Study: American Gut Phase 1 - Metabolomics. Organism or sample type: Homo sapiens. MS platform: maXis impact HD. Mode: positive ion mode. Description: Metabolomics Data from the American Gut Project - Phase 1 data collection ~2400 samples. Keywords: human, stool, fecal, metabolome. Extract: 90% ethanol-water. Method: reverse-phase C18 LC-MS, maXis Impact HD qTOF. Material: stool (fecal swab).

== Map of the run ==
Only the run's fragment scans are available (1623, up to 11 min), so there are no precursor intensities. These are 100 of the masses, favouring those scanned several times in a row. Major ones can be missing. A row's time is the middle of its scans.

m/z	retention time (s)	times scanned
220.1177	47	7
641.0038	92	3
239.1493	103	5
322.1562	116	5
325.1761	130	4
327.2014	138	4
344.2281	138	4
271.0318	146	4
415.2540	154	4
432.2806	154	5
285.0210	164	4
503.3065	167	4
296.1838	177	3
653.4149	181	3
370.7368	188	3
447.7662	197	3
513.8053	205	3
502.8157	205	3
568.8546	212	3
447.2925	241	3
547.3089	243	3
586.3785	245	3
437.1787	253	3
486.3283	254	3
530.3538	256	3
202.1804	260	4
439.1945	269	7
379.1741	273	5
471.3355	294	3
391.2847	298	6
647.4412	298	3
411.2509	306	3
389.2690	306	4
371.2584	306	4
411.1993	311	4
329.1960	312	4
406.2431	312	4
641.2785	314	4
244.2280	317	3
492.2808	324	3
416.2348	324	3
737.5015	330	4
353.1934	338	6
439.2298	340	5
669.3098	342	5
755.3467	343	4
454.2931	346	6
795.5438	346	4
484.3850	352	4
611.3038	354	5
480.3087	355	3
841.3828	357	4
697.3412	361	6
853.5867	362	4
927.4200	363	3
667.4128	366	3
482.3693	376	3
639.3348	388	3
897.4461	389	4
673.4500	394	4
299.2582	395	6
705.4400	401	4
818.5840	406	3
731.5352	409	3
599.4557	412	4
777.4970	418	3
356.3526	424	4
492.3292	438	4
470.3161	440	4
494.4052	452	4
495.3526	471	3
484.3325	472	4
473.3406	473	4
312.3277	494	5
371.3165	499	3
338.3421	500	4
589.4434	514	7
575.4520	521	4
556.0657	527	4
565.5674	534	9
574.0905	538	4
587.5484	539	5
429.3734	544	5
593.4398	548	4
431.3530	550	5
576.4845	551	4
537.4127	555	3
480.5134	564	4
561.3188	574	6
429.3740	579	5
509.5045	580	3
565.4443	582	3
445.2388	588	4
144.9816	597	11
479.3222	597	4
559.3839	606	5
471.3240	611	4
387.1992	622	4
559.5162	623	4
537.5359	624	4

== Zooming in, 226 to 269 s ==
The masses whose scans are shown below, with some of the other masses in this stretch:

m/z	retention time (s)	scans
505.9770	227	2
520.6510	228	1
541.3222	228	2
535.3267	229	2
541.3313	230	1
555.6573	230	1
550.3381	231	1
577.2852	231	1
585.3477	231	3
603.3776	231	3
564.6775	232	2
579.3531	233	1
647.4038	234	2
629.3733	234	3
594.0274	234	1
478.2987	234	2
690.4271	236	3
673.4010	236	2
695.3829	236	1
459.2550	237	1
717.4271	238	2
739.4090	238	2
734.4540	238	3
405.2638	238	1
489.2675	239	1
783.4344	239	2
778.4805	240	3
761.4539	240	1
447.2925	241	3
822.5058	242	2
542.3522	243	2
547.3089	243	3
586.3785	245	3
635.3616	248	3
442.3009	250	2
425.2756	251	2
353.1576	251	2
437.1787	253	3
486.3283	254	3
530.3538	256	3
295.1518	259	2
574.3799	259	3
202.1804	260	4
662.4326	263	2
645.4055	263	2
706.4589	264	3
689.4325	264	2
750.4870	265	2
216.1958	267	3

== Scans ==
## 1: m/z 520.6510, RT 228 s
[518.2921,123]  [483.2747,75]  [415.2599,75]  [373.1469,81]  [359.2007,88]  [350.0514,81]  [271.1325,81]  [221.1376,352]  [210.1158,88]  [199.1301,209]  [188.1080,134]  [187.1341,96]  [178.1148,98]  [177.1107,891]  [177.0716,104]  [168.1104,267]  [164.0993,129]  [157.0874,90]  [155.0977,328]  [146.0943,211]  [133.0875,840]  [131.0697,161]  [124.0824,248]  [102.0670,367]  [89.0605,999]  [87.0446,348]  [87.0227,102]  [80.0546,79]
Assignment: Low-mass fragments fit 89.0605 C4H9O2+, 87.0446 C4H7O2+. Commonly read as 89.0605 (polyethylene glycol unit), though other structures fit.

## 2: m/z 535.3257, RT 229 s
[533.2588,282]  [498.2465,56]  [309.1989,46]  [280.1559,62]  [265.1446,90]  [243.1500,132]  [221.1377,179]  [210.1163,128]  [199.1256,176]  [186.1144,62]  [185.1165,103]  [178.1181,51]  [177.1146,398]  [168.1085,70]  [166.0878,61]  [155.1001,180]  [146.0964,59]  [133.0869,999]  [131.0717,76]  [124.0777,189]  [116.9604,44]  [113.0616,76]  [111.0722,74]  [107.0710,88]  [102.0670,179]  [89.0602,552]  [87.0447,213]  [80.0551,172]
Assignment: Tentative composition C30H47O8+. A better scan would help confirm this. Estimated probability 0.74.
Peak formulas, by exact mass: 87.0447 = C4H7O2+; 107.0710 = C4H11O3+; 185.1165 = C10H17O3+; 265.1446 = C15H21O4+

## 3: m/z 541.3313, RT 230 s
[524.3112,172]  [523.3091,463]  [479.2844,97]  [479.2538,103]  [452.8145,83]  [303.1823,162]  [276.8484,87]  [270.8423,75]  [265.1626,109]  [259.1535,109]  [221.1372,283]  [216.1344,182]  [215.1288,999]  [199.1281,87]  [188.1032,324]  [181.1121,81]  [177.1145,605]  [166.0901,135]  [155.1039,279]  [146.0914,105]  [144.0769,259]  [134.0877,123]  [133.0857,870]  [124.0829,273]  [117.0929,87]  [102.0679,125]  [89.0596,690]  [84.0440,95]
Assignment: Tentative composition C27H50NaO9+. This spectrum alone may not be enough to confirm it. Estimated probability 0.70.
Peak formulas, by exact mass: 89.0596 = C4H9O2+; 155.1039 = C7H16NaO2+; 215.1288 = C11H19O4+; 221.1372 = C10H21O5+; 259.1535 = C13H23O5+; 303.1823 = C15H27O6+
Ranked candidates for C27H50O9 [M+Na]+: CCCCCCCCC(CC(=O)O)OC(=O)CC(CCCCCCC)OC1OC(C)C(O)C(O)C1O (in silico) (9%); CCCCCCCC(CC(=O)OC)OC(=O)CC(CCCCCCC)OC1OC(C)C(O)C(O)C1O (in silico) (3%); something else (88%)

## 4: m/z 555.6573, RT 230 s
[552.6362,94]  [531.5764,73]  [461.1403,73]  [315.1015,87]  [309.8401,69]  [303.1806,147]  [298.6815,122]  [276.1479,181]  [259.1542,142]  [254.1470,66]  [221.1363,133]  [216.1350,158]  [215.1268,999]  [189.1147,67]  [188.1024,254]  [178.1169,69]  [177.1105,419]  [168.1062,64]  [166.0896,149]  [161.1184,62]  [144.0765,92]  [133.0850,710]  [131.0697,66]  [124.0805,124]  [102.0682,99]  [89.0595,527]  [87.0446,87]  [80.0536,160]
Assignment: Low-mass fragments fit 144.0765 C5H10N3O2+, 89.0595 C4H9O2+, 87.0446 C4H7O2+. Commonly read as 89.0595 (polyethylene glycol unit), though other structures fit.

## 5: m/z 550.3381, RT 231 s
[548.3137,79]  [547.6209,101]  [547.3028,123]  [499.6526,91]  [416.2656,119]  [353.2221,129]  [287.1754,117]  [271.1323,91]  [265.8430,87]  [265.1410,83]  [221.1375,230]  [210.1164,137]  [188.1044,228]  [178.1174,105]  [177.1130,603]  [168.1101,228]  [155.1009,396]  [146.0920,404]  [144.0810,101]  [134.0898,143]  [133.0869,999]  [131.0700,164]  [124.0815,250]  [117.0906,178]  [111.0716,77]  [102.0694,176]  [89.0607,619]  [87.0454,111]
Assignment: Low-mass fragments fit 146.0920 C5H12N3O2+, 144.0810 C10H10N+, 89.0607 C4H9O2+. Commonly read as 89.0607 (polyethylene glycol unit), though other structures fit.

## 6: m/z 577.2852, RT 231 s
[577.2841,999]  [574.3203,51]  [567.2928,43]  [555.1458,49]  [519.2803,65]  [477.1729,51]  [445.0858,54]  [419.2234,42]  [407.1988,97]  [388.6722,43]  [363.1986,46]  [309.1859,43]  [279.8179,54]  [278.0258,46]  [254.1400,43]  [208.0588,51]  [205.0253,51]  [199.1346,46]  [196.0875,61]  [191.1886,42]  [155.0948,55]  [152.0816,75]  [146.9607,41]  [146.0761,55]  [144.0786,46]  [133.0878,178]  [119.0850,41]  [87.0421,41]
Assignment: Low-mass fragments fit 152.0816 C7H10N3O+, 119.0850 C9H11+.

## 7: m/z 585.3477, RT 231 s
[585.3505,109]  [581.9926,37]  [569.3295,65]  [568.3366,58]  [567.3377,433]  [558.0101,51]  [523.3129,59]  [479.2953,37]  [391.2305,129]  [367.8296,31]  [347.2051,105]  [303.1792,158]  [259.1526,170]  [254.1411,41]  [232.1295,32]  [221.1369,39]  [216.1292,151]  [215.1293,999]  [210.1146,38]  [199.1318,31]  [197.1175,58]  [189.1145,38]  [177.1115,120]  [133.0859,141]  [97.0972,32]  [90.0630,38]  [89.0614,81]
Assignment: Tentative composition C27H53O13+. A better scan would help confirm this. Estimated probability 0.73.
Peak formulas, by exact mass: 177.1115 = C8H17O4+; 197.1175 = C11H17O3+; 259.1526 = C13H23O5+; 303.1792 = C15H27O6+; 347.2051 = C17H31O7+; 391.2305 = C19H35O8+ (loss of C8H18O5); 523.3129 = C25H47O11+ (loss of C2H6O2); 567.3377 = C27H51O12+ (loss of H2O); 585.3505 = C27H53O13+ (precursor)
Ranked candidates for C27H52O13 [M+H]+: C#CCOCCOCCOCCOCCOCCOCCOCCOCCOCCOCCOCCOCCO (24%); something else (76%)

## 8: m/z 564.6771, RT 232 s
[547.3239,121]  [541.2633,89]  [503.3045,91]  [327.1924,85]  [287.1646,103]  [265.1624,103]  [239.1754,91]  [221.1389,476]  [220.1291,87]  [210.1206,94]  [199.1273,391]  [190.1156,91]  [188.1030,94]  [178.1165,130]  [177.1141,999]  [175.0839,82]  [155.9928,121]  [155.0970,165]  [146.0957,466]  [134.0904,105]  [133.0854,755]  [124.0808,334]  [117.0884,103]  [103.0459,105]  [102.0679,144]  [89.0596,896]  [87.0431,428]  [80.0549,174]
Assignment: Low-mass fragments fit 146.0957 C10H12N+, 89.0596 C4H9O2+, 87.0431 C4H7O2+. Commonly read as 89.0596 (polyethylene glycol unit), though other structures fit.

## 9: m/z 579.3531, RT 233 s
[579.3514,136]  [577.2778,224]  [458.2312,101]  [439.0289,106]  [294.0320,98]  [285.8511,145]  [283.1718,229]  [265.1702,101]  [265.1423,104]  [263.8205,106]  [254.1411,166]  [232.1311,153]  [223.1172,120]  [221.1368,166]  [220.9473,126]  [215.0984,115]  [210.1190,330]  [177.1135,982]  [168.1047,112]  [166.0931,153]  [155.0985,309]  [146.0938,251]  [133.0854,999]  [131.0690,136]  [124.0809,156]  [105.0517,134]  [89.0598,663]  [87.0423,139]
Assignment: Tentative composition C32H51O9+. A better scan would help confirm this.

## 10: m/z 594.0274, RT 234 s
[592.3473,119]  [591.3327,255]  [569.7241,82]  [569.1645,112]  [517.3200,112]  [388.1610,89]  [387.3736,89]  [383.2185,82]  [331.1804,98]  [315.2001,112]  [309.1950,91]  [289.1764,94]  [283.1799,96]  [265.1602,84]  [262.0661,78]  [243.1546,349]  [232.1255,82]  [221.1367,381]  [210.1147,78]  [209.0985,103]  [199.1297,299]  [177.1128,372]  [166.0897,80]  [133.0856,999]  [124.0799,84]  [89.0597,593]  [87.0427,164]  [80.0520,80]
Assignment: Tentative composition C25H20BrF3N3O4S+. This ion alone may not settle the call.

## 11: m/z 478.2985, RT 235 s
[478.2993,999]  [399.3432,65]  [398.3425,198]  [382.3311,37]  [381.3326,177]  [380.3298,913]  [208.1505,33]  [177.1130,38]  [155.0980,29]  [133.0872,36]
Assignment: Tentative composition C27H44NO4S+. Estimated probability 0.63. Likely class: Steroids and steroid derivatives.
Peak formulas, by exact mass: 380.3298 = C27H42N+ (loss of H2O4S); 398.3425 = C27H44NO+ (loss of SO3); 478.2993 = C27H44NO4S+ (precursor)

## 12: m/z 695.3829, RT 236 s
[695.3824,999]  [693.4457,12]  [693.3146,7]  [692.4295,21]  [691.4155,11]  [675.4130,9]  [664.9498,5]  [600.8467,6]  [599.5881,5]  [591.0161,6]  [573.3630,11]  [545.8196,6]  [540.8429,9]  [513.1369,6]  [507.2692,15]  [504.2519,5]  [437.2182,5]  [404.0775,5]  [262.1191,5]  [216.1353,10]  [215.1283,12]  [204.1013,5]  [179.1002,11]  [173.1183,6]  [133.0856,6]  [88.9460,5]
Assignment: Composition C31H60NaO15+; not identified further. This ion alone may not settle the call.

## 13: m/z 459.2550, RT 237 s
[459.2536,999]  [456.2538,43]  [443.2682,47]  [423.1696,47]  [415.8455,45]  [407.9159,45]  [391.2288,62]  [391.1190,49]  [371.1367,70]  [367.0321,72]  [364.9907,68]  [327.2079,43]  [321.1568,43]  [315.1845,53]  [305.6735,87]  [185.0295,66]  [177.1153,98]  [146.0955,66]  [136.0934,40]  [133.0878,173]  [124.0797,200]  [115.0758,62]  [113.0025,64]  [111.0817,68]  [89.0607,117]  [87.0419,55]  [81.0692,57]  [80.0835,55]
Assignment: Low-mass fragments fit 115.0758 C6H11O2+, 89.0607 C4H9O2+, 81.0692 C6H9+. Commonly read as 89.0607 (polyethylene glycol unit), though other structures fit.

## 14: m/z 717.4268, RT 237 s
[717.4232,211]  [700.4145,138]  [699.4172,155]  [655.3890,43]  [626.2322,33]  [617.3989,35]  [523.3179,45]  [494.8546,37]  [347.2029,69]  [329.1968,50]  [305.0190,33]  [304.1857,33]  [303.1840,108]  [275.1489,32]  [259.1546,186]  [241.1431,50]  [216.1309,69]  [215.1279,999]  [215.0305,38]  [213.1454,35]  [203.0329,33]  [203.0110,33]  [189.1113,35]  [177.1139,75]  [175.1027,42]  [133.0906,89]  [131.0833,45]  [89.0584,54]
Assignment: Tentative composition C33H65O16+. A better scan would help confirm this. Estimated probability 0.73.
Peak formulas, by exact mass: 215.1279 = C11H19O4+; 241.1431 = C13H21O4+; 259.1546 = C13H23O5+; 329.1968 = C17H29O6+; 655.3890 = C31H59O14+ (loss of C2H6O2); 699.4172 = C33H63O15+ (loss of H2O); 717.4232 = C33H65O16+ (precursor)

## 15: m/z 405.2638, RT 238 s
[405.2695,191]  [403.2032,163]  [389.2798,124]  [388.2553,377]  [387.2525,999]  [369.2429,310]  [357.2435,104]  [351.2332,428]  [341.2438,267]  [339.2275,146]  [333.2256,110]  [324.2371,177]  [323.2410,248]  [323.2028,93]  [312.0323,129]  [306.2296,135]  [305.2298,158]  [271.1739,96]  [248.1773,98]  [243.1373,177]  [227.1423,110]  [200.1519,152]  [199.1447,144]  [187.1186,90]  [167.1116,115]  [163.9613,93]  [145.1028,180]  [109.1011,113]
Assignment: Composition C24H37O5+; not identified further.

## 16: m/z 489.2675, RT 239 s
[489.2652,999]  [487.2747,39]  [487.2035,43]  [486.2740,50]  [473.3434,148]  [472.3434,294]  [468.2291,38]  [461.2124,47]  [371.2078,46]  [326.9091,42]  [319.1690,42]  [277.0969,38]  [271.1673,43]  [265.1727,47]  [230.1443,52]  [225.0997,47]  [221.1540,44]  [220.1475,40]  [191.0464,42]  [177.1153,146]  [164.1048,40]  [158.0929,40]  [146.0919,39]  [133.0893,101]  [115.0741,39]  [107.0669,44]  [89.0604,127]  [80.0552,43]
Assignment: Low-mass fragments fit 146.0919 C5H12N3O2+, 89.0604 C4H9O2+. Commonly read as 89.0604 (polyethylene glycol unit), though other structures fit.

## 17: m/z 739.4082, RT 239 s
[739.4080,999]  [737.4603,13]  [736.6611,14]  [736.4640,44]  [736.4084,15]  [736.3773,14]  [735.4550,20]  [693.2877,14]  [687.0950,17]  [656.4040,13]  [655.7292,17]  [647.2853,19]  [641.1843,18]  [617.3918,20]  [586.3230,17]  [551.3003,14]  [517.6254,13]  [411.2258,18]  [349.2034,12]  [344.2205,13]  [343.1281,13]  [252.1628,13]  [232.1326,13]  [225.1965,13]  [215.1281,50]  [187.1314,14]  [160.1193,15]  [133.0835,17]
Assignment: Composition C33H64NaO16+; not identified further. This ion alone may not settle the call.

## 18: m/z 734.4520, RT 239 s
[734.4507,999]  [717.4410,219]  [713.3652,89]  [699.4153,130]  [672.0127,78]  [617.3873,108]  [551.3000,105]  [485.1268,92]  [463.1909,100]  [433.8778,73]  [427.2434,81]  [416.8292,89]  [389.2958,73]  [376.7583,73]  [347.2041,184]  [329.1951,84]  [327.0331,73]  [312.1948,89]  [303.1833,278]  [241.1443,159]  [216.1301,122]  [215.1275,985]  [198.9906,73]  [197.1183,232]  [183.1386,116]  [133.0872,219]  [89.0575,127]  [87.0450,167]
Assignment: Composition C33H68NO16+; not identified further. A better scan would help confirm this. Estimated probability 0.92.
Peak formulas, by exact mass: 87.0450 = C4H7O2+; 183.1386 = C11H19O2+; 197.1183 = C11H17O3+; 215.1275 = C11H19O4+; 241.1443 = C13H21O4+; 303.1833 = C18H25NO3+•; 312.1948 = C20H26NO2+; 327.0331 = C13H11O10+; 329.1951 = C17H29O6+; 617.3873 = C32H57O11+; 699.4153 = C33H63O15+ (loss of H2O + NH3); 734.4507 = C33H68NO16+ (precursor)

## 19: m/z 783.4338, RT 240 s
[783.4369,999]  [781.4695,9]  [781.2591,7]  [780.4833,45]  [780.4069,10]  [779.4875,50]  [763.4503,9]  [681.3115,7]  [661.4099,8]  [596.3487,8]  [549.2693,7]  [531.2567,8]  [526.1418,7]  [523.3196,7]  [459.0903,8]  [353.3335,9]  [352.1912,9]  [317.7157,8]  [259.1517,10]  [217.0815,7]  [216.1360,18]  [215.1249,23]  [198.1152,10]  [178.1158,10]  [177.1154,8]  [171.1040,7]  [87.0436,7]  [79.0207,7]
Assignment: Composition C35H68NaO17+; not identified further. This ion alone may not settle the call.

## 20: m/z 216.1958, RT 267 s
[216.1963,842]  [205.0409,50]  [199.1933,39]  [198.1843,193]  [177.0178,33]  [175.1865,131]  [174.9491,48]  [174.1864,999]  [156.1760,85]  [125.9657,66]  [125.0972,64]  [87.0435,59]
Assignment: C12H26NO2+; most likely C12H25NO2 as [M+H]+. No structure assigned. Estimated probability 0.97. Likely class: Carboxylic acids and derivatives.
Peak formulas, by exact mass: 87.0435 = C4H7O2+ (loss of C8H19N); 174.1864 = C10H24NO+ (loss of C2H2O); 198.1843 = C12H24NO+ (loss of H2O); 216.1963 = C12H26NO2+ (precursor)
Ranked candidates for C12H25NO2 [M+H]+: CCCCCCCCN(CCO)C(C)=O (in silico) (20%); something else (80%)

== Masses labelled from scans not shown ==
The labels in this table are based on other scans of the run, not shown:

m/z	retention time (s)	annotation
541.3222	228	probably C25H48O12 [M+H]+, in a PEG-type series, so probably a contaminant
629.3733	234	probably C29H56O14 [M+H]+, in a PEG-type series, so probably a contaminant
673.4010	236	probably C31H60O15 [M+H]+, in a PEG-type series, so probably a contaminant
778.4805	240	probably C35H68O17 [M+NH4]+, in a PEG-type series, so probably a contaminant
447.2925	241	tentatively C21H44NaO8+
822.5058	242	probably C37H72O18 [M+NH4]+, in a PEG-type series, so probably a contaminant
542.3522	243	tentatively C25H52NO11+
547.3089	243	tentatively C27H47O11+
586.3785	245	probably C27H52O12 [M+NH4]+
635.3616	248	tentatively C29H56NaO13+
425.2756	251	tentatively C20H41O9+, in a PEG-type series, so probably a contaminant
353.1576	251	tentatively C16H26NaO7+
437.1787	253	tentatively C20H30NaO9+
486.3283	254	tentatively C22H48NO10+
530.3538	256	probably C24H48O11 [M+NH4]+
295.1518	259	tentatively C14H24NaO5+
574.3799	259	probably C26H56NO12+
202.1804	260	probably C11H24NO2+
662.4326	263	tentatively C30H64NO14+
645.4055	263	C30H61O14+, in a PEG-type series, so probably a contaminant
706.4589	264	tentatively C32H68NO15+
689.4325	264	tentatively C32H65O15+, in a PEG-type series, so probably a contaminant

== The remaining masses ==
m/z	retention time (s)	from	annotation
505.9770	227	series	probably an ethoxylated polymer, one of a series 44.026 Da apart in neutral mass
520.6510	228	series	probably an ethoxylated polymer, one of a series 44.026 Da apart in neutral mass
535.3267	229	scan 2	tentatively C30H47O8+, in a PEG-type series, so probably a contaminant
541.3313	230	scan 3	tentatively C27H50NaO9+
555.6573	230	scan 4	not assigned
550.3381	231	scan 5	not assigned
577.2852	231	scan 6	not assigned
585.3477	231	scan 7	tentatively C27H53O13+, in a PEG-type series, so probably a contaminant
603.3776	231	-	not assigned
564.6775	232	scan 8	not assigned
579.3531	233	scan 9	tentatively C32H51O9+
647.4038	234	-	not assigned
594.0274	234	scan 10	tentatively C25H20BrF3N3O4S+
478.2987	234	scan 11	tentatively C27H44NO4S+
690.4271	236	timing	probably [M+NH4]+ of the molecule that gives 673.4010 (C31H60O15), in a PEG-type series, so probably a contaminant
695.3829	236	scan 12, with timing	probably [M+Na]+ of the molecule that gives 673.4010 (C31H60O15), in a PEG-type series, so probably a contaminant
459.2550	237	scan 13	not assigned
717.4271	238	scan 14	tentatively C33H65O16+, in a PEG-type series, so probably a contaminant
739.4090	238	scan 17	probably C33H64NaO16+
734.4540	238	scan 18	probably C33H68NO16+, in a PEG-type series, so probably a contaminant
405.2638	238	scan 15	probably C24H37O5+
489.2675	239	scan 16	not assigned
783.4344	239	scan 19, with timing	probably [M+Na]+ of the molecule that gives 778.4805 (C35H68O17), in a PEG-type series, so probably a contaminant
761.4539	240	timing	probably [M+H]+ of the molecule that gives 778.4805 (C35H68O17), in a PEG-type series, so probably a contaminant
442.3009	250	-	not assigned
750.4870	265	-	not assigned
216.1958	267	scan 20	probably C12H25NO2 [M+H]+

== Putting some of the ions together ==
- At 236 s, 3 masses probably come from one molecule, C31H60O15, in a PEG-type series, so probably a contaminant: 673.4010 [M+H]+, 695.3829 [M+Na]+ and 690.4271 [M+NH4]+.
- At 240 s, 3 masses probably come from one molecule, C35H68O17, in a PEG-type series, so probably a contaminant: 778.4805 [M+NH4]+, 761.4539 [M+H]+ and 783.4344 [M+Na]+.